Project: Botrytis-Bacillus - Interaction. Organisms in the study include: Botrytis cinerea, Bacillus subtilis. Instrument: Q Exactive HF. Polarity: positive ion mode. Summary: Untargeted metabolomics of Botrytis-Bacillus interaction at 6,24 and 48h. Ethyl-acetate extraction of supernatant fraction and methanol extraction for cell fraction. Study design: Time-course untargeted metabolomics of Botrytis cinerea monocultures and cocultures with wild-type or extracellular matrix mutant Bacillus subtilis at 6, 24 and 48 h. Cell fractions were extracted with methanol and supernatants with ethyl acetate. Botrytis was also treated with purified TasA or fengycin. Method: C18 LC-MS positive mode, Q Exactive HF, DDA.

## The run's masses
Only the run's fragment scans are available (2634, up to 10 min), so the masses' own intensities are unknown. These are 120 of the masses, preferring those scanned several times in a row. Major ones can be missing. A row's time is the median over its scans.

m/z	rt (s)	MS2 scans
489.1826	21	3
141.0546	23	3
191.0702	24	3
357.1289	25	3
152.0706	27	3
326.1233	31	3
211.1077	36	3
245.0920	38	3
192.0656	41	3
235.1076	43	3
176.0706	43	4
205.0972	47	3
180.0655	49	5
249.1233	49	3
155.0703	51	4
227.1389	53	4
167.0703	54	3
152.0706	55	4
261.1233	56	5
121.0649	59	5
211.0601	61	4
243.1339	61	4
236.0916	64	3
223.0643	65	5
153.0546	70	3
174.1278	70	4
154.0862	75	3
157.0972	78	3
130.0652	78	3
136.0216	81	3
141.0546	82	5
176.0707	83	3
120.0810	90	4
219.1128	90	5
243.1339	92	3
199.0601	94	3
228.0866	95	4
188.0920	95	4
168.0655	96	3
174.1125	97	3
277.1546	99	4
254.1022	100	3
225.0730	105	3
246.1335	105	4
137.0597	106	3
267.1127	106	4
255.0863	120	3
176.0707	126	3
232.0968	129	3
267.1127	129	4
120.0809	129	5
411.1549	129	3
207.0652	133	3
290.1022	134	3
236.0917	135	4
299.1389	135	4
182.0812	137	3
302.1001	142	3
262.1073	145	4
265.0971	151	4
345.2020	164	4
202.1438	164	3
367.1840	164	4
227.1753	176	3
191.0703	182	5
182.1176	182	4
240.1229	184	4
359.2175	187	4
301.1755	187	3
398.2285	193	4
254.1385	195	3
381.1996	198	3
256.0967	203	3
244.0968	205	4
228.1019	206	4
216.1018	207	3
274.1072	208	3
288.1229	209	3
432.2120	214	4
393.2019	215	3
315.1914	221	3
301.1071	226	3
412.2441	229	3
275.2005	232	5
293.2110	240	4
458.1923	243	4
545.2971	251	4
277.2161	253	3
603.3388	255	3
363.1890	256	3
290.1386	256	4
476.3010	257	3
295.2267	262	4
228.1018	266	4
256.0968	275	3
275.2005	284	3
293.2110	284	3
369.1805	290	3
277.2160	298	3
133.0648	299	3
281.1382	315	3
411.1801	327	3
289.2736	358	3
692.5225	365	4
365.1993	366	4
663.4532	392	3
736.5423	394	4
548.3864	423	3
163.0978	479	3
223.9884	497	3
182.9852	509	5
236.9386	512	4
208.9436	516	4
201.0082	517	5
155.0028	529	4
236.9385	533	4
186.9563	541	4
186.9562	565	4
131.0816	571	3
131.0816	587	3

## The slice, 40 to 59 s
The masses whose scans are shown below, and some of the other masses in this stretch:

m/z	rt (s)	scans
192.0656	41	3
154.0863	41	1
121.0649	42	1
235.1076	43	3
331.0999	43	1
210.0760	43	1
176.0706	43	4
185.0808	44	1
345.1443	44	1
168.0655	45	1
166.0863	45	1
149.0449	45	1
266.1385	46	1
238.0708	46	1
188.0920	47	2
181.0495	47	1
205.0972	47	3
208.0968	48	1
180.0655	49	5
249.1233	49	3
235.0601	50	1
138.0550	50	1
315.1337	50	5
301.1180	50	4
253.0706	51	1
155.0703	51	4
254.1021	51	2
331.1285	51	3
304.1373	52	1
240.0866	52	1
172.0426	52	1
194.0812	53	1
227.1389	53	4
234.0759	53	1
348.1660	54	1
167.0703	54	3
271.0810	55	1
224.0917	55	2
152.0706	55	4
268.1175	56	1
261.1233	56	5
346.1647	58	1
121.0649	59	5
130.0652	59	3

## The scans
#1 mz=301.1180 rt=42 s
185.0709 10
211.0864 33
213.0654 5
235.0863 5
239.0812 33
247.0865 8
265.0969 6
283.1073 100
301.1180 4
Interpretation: Ion formula C16H17N2O4+; adduct and structure open.

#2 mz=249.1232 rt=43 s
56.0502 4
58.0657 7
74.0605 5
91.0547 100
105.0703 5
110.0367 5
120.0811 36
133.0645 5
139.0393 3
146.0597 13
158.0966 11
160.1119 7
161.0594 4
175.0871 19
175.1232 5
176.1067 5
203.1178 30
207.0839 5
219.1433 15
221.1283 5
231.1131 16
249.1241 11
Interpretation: Likely formula C13H16N2O3 ([M+H]+, ion C13H17N2O3+). (p = 0.85).
Possible structures for C13H16N2O3 [M+H]+ (probability): 3-benzyl-6-(2-hydroxyethyl)piperazine-2,5-dione, O=C1NC(Cc2ccccc2)C(=O)NC1CCO (24%) | 6-benzyl-3-(hydroxymethyl)-3-methylpiperazine-2,5-dione, CC1(CO)NC(=O)C(Cc2ccccc2)NC1=O (4%) | other (72%)
Annotated peaks: 58.0657 C3H8N+ | 74.0605 C3H8NO+ | 91.0547 C7H7+ | 105.0703 C8H9+ | 120.0811 C8H10N+ | 133.0645 C9H9O+ | 146.0597 C9H8NO+ | 158.0966 C11H12N+ | 160.1119 C11H14N+ | 175.0871 C10H11N2O+ | 175.1232 C11H15N2+ | 176.1067 C11H14NO+ | 203.1178 C12H15N2O+ | 221.1283 C12H17N2O2+ | 231.1131 C13H15N2O2+ | 249.1241 precursor

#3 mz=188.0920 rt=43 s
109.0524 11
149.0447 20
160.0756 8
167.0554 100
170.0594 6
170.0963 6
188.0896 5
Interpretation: Likely siloxane background ion. (p = 0.95)

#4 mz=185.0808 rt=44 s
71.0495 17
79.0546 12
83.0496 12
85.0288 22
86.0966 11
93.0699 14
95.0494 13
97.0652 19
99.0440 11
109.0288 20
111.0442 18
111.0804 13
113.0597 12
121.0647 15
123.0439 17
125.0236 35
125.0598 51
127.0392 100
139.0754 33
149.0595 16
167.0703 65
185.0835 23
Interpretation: Formula C9H12O4 ([M+H]+), rings plus double bonds: 4. No structure assigned.
Annotated peaks: 71.0495 C4H7O+ | 79.0546 C6H7+ | 83.0496 C5H7O+ | 85.0288 C4H5O2+ | 93.0699 C7H9+ | 95.0494 C6H7O+ | 97.0652 C6H9O+ | 99.0440 C5H7O2+ | 109.0288 C6H5O2+ | 111.0442 C6H7O2+ | 111.0804 C7H11O+ | 113.0597 C6H9O2+ | 121.0647 C8H9O+ | 123.0439 C7H7O2+ | 125.0236 C6H5O3+ | 125.0598 C7H9O2+ | 127.0392 C6H7O3+ | 139.0754 C8H11O2+ | 149.0595 C9H9O2+ | 167.0703 C9H11O3+ | 185.0835 precursor

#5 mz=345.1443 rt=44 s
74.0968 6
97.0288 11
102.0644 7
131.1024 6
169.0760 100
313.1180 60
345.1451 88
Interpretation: Likely formula C18H20N2O5 ([M+H]+, ion C18H21N2O5+). (p = 0.87).
Annotated peaks: 74.0968 C4H12N+ | 97.0288 C5H5O2+ | 169.0760 C11H9N2+ | 345.1451 precursor

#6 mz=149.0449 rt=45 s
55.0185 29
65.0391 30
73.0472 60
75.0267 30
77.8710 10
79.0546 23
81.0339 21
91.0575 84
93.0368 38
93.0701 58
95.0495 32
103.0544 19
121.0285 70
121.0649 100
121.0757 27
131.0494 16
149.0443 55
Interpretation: Low-mass fragments fit 95.0495 C6H7O+, 81.0339 C5H5O+, 79.0546 C6H7+. Formula: undetermined. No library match.

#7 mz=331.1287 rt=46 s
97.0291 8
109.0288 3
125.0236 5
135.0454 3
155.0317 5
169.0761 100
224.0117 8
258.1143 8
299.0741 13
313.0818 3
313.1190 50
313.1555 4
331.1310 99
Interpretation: Neutral losses: H2O to 313.1190, C6H10O5 to 169.0761. Tentative formulas, best first: C17H19N2O5+, score 0.91. Top candidate: [M+H]+ of C17H18N2O5. Under C17H19N2O5+: fragments: 313.1190 C17H17N2O4+, 169.0761 C11H9N2+, 125.0236 C6H5O3+, 97.0291 C5H5O2+. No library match.

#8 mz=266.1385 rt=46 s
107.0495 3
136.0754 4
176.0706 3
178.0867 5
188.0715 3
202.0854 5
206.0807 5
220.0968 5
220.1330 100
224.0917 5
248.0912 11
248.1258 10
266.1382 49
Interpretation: Ion formula C14H20NO4+; adduct and structure open. (p = 0.96). Class: Carboxylic acids and derivatives.
Annotated peaks: 136.0754 C8H10NO+ | 178.0867 C10H12NO2+ | 206.0807 C11H12NO3+ | 220.0968 C12H14NO3+ | 220.1330 C13H18NO2+ | 224.0917 C11H14NO4+ | 266.1382 precursor

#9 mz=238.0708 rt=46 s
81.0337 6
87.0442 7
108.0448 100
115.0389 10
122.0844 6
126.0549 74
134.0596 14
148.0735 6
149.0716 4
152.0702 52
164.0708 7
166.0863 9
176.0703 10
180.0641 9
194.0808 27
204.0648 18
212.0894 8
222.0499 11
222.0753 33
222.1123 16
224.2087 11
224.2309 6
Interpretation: Ion formula probably C11H12NO5+. (p = 0.79).
Annotated peaks: 81.0337 C5H5O+ | 87.0442 C4H7O2+ | 108.0448 C6H6NO+ | 115.0389 C5H7O3+ | 126.0549 C6H8NO2+ | 134.0596 C8H8NO+ | 152.0702 C8H10NO2+ | 164.0708 C9H10NO2+ | 166.0863 C9H12NO2+ | 176.0703 C10H10NO2+ | 194.0808 C10H12NO3+

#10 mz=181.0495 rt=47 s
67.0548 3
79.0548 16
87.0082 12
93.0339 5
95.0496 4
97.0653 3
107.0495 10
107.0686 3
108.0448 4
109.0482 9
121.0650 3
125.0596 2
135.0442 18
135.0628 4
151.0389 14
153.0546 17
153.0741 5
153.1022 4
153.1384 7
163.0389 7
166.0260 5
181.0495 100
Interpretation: Ion formula C9H9O4+; adduct and structure open. (p = 0.99).
Annotated peaks: 67.0548 C5H7+ | 79.0548 C6H7+ | 87.0082 C3H3O3+ | 93.0339 C6H5O+ | 95.0496 C6H7O+ | 97.0653 C6H9O+ | 107.0495 C7H7O+ | 125.0596 C7H9O2+ | 135.0442 C8H7O2+ | 151.0389 C8H7O3+ | 153.0546 C8H9O3+ | 163.0389 C9H7O3+ | 166.0260 C8H6O4+• | 181.0495 precursor

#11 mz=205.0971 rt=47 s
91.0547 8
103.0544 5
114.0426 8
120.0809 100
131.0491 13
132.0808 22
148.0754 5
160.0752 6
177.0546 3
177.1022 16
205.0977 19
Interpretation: Tentatively O=C1CNC(=O)C(Cc2ccccc2)N1 or a related isomer (C11H12N2O2, [M+H]+). (p = 0.58). Class: Carboxylic acids and derivatives.
Annotated peaks: 91.0547 C7H7+ | 103.0544 C8H7+ | 120.0809 C8H10N+ | 131.0491 C9H7O+ | 132.0808 C9H10N+ | 148.0754 C9H10NO+ | 160.0752 C10H10NO+ | 177.1022 C10H13N2O+ | 205.0977 precursor

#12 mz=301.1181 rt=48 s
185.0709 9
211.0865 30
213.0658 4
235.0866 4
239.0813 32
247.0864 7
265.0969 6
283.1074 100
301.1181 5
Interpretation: Ion formula C16H17N2O4+; adduct and structure open.

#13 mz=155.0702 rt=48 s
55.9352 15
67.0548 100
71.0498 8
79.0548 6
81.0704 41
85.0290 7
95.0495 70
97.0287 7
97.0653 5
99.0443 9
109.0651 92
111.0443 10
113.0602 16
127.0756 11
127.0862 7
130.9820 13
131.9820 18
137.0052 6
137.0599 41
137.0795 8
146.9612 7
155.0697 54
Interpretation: Ion formula C8H11O3+; adduct and structure open. (p = 1.00).
Annotated peaks: 67.0548 C5H7+ | 71.0498 C4H7O+ | 79.0548 C6H7+ | 81.0704 C6H9+ | 85.0290 C4H5O2+ | 95.0495 C6H7O+ | 97.0287 C5H5O2+ | 97.0653 C6H9O+ | 99.0443 C5H7O2+ | 109.0651 C7H9O+ | 111.0443 C6H7O2+ | 113.0602 C6H9O2+ | 127.0756 C7H11O2+ | 137.0599 C8H9O2+ | 155.0697 precursor

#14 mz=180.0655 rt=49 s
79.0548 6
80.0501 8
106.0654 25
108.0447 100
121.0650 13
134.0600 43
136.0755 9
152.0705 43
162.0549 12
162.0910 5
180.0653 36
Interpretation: Ion formula C9H10NO3+; adduct and structure open. (p = 1.00).
Possible structures (probability): 2-[2-formyl-5-(hydroxymethyl)pyrrol-1-yl]propanoic acid, CC(C(=O)O)n1c(C=O)ccc1CO as [M+H-H2O]+ (in silico) (17%) | CC1C(=O)OCc2ccc(C=O)n21 as [M+H]+ (4%) | other (79%)
Annotated peaks: 79.0548 C6H7+ | 80.0501 C5H6N+ | 106.0654 C7H8N+ | 108.0447 C6H6NO+ | 121.0650 C8H9O+ | 134.0600 C8H8NO+ | 136.0755 C8H10NO+ | 152.0705 C8H10NO2+ | 162.0549 C9H8NO2+ | 180.0653 precursor

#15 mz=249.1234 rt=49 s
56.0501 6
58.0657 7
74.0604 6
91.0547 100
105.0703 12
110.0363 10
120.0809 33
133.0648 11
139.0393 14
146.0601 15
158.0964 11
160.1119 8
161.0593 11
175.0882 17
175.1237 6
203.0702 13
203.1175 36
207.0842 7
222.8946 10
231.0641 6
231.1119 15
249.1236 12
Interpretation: Likely formula C13H16N2O3 ([M+H]+, ion C13H17N2O3+). (p = 0.85).
Possible structures for C13H16N2O3 [M+H]+ (probability): 3-benzyl-6-(2-hydroxyethyl)piperazine-2,5-dione, O=C1NC(Cc2ccccc2)C(=O)NC1CCO (24%) | 6-benzyl-3-(hydroxymethyl)-3-methylpiperazine-2,5-dione, CC1(CO)NC(=O)C(Cc2ccccc2)NC1=O (4%) | other (72%)
Annotated peaks: 56.0501 C3H6N+ | 58.0657 C3H8N+ | 74.0604 C3H8NO+ | 91.0547 C7H7+ | 105.0703 C8H9+ | 120.0809 C8H10N+ | 133.0648 C9H9O+ | 139.0393 C7H7O3+ | 146.0601 C9H8NO+ | 158.0964 C11H12N+ | 160.1119 C11H14N+ | 161.0593 C10H9O2+ | 175.1237 C11H15N2+ | 203.0702 C12H11O3+ | 203.1175 C12H15N2O+ | 249.1236 precursor

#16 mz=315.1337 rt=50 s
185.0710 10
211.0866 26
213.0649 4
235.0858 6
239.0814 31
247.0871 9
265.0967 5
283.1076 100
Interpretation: Likely formula C17H18N2O4 ([M+H]+, ion C17H19N2O4+). (p = 0.99). Class: Harmala alkaloids.
Possible structures for C17H18N2O4 [M+H]+ (probability): COC(CC(=O)c1nccc2c1[nH]c1ccccc12)C(O)CO (in silico) (18%) | other (82%)
Annotated peaks: 185.0710 C11H9N2O+ | 211.0866 C13H11N2O+ | 239.0814 C14H11N2O2+ | 247.0871 C16H11N2O+ | 283.1076 C16H15N2O3+

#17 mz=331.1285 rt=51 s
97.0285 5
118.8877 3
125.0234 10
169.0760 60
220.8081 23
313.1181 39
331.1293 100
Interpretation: Neutral losses: H2O to 313.1181, C6H10O5 to 169.0760. Low-mass fragments fit 125.0234 C6H5O3+, 97.0285 C5H5O2+. Formula: undetermined. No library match.

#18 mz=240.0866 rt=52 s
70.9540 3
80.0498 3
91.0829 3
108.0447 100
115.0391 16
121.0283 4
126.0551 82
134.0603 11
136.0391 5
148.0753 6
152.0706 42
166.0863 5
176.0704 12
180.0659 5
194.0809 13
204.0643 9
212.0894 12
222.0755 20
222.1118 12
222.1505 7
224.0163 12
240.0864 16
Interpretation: Likely formula C11H13NO5 ([M+H]+, ion C11H14NO5+). (p = 0.94).
Annotated peaks: 108.0447 C6H6NO+ | 115.0391 C5H7O3+ | 126.0551 C6H8NO2+ | 134.0603 C8H8NO+ | 136.0391 C7H6NO2+ | 148.0753 C9H10NO+ | 152.0706 C8H10NO2+ | 166.0863 C9H12NO2+ | 176.0704 C10H10NO2+ | 180.0659 C9H10NO3+ | 194.0809 C10H12NO3+ | 240.0864 precursor

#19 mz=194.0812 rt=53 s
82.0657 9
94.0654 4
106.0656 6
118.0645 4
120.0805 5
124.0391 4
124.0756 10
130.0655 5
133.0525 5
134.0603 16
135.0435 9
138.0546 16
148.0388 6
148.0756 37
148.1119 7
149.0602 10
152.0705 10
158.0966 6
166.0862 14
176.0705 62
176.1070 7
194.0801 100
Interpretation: Neutral losses: H2O to 176.0705, CO to 166.0862, CH2O2 to 148.0756, C2H4O2 to 134.0603. Tentative formulas, best first: C10H12NO3+, score 0.96. Top candidate: [M+H]+ of C10H11NO3. Under C10H12NO3+: assigned ions: 176.0705 C10H10NO2+, 166.0862 C9H12NO2+, 152.0705 C8H10NO2+, 149.0602 C9H9O2+, 148.0756 C9H10NO+, 148.0388 C8H6NO2+, 138.0546 C7H8NO2+, 135.0435 C8H7O2+, 134.0603 C8H8NO+, 130.0655 C9H8N+, 124.0756 C7H10NO+, 124.0391 C6H6NO2+, 120.0805 C8H10N+, 118.0645 C8H8N+, 106.0656 C7H8N+, 94.0654 C6H8N+, 82.0657 C5H8N+. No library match.

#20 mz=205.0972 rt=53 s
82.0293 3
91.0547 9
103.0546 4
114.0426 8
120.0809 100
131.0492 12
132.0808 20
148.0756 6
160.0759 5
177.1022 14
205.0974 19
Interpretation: Tentatively O=C1CNC(=O)C(Cc2ccccc2)N1 or a related isomer (C11H12N2O2, [M+H]+). (p = 0.58). Class: Carboxylic acids and derivatives.
Annotated peaks: 91.0547 C7H7+ | 103.0546 C8H7+ | 120.0809 C8H10N+ | 131.0492 C9H7O+ | 132.0808 C9H10N+ | 148.0756 C9H10NO+ | 160.0759 C10H10NO+ | 177.1022 C10H13N2O+ | 205.0974 precursor

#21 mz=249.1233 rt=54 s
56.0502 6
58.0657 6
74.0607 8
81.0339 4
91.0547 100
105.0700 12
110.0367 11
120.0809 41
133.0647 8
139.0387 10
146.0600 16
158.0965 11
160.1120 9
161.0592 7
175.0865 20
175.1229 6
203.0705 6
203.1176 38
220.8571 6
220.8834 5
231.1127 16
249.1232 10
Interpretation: Likely formula C13H16N2O3 ([M+H]+, ion C13H17N2O3+). (p = 0.85).
Possible structures for C13H16N2O3 [M+H]+ (probability): 3-benzyl-6-(2-hydroxyethyl)piperazine-2,5-dione, O=C1NC(Cc2ccccc2)C(=O)NC1CCO (24%) | 6-benzyl-3-(hydroxymethyl)-3-methylpiperazine-2,5-dione, CC1(CO)NC(=O)C(Cc2ccccc2)NC1=O (4%) | other (72%)
Annotated peaks: 56.0502 C3H6N+ | 58.0657 C3H8N+ | 74.0607 C3H8NO+ | 81.0339 C5H5O+ | 91.0547 C7H7+ | 105.0700 C8H9+ | 110.0367 C6H6O2+• | 120.0809 C8H10N+ | 133.0647 C9H9O+ | 139.0387 C7H7O3+ | 146.0600 C9H8NO+ | 158.0965 C11H12N+ | 160.1120 C11H14N+ | 161.0592 C10H9O2+ | 175.0865 C10H11N2O+ | 175.1229 C11H15N2+ | 203.0705 C12H11O3+ | 203.1176 C12H15N2O+ | 231.1127 C13H15N2O2+ | 249.1232 precursor

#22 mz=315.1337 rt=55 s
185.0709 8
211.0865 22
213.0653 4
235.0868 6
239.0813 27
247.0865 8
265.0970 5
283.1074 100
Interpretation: Likely formula C17H18N2O4 ([M+H]+, ion C17H19N2O4+).

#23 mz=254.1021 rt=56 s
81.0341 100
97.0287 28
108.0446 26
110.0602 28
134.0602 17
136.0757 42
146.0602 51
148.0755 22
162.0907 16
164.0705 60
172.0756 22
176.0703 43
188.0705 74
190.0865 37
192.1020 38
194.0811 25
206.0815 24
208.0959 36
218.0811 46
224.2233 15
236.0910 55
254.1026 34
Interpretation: Ion formula C12H16NO5+; adduct and structure open. (p = 0.99).
Possible structures for C12H15NO5 [M+H]+ (probability): O=Cc1ccc2n1CC1(CC(O)C(CO)O1)OC2 (27%) | O=Cc1ccc2n1CC1(CC(O)C(O)CO1)OC2 (15%) | O=Cc1ccc2n1CC1(CC2)OC(O)C(CO)O1 (5%) | other (53%)
Annotated peaks: 81.0341 C5H5O+ | 97.0287 C5H5O2+ | 108.0446 C6H6NO+ | 110.0602 C6H8NO+ | 134.0602 C8H8NO+ | 136.0757 C8H10NO+ | 146.0602 C9H8NO+ | 148.0755 C9H10NO+ | 164.0705 C9H10NO2+ | 172.0756 C11H10NO+ | 176.0703 C10H10NO2+ | 188.0705 C11H10NO2+ | 190.0865 C11H12NO2+ | 192.1020 C11H14NO2+ | 194.0811 C10H12NO3+ | 206.0815 C11H12NO3+ | 218.0811 C12H12NO3+ | 254.1026 precursor

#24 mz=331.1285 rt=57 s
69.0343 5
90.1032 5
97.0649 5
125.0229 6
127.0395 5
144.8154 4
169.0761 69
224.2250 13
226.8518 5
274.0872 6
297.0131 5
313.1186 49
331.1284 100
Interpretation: Neutral losses: H2O to 313.1186, C6H10O5 to 169.0761. Tentative formulas, best first: C17H19N2O5+, score 0.90. Top candidate: [M+H]+ of C17H18N2O5. Under C17H19N2O5+: assigned ions: 313.1186 C17H17N2O4+, 169.0761 C11H9N2+, 127.0395 C6H7O3+, 125.0229 C6H5O3+, 97.0649 C6H9O+, 69.0343 C4H5O+. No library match.

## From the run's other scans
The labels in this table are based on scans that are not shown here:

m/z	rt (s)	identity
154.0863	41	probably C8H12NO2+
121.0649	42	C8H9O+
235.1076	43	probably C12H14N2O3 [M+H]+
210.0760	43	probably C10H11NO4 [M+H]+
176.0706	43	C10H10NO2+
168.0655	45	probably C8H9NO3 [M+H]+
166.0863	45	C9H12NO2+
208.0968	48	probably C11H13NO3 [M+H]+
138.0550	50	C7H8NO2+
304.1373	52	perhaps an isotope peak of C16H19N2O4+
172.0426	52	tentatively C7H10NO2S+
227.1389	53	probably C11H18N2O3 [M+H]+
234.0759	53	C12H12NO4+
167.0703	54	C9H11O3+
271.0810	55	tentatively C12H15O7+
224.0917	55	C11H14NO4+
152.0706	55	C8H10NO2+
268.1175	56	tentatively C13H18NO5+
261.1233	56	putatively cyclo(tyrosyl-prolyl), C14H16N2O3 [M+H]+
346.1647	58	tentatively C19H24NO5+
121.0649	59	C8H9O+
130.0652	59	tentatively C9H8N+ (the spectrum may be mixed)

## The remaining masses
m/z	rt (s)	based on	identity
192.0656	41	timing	probably [M+H-H2O]+ of the molecule that gives 210.0760 (C10H11NO4)
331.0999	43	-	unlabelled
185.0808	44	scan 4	probably C9H12O4 [M+H]+
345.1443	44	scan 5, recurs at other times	probably C18H20N2O5 [M+H]+ (perhaps background, or a peak's tail)
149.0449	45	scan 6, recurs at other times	unlabelled (perhaps background, or a peak's tail)
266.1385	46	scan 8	C14H20NO4+
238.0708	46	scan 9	tentatively C11H12NO5+
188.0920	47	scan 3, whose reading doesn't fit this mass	unlabelled
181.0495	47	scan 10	C9H9O4+
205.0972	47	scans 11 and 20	tentatively O=C1CNC(=O)C(Cc2ccccc2)N1 or an isomer, C11H12N2O2 [M+H]+
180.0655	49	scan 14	C9H10NO3+
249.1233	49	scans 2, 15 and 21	probably C13H16N2O3 [M+H]+
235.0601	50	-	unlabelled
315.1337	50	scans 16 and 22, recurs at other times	probably C17H18N2O4 [M+H]+ (perhaps background, or a peak's tail)
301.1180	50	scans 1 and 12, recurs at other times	probably C16H17N2O4+ (perhaps background, or a peak's tail)
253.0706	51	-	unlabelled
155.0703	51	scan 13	C8H11O3+
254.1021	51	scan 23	C12H16NO5+
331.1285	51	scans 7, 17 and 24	unlabelled
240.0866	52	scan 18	probably C11H13NO5 [M+H]+
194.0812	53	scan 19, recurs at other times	unlabelled (perhaps background, or a peak's tail)
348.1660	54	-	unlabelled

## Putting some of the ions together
- At 43 s, 2 masses probably come from one molecule, C10H11NO4: 210.0760 [M+H]+ and 192.0656 [M+H-H2O]+.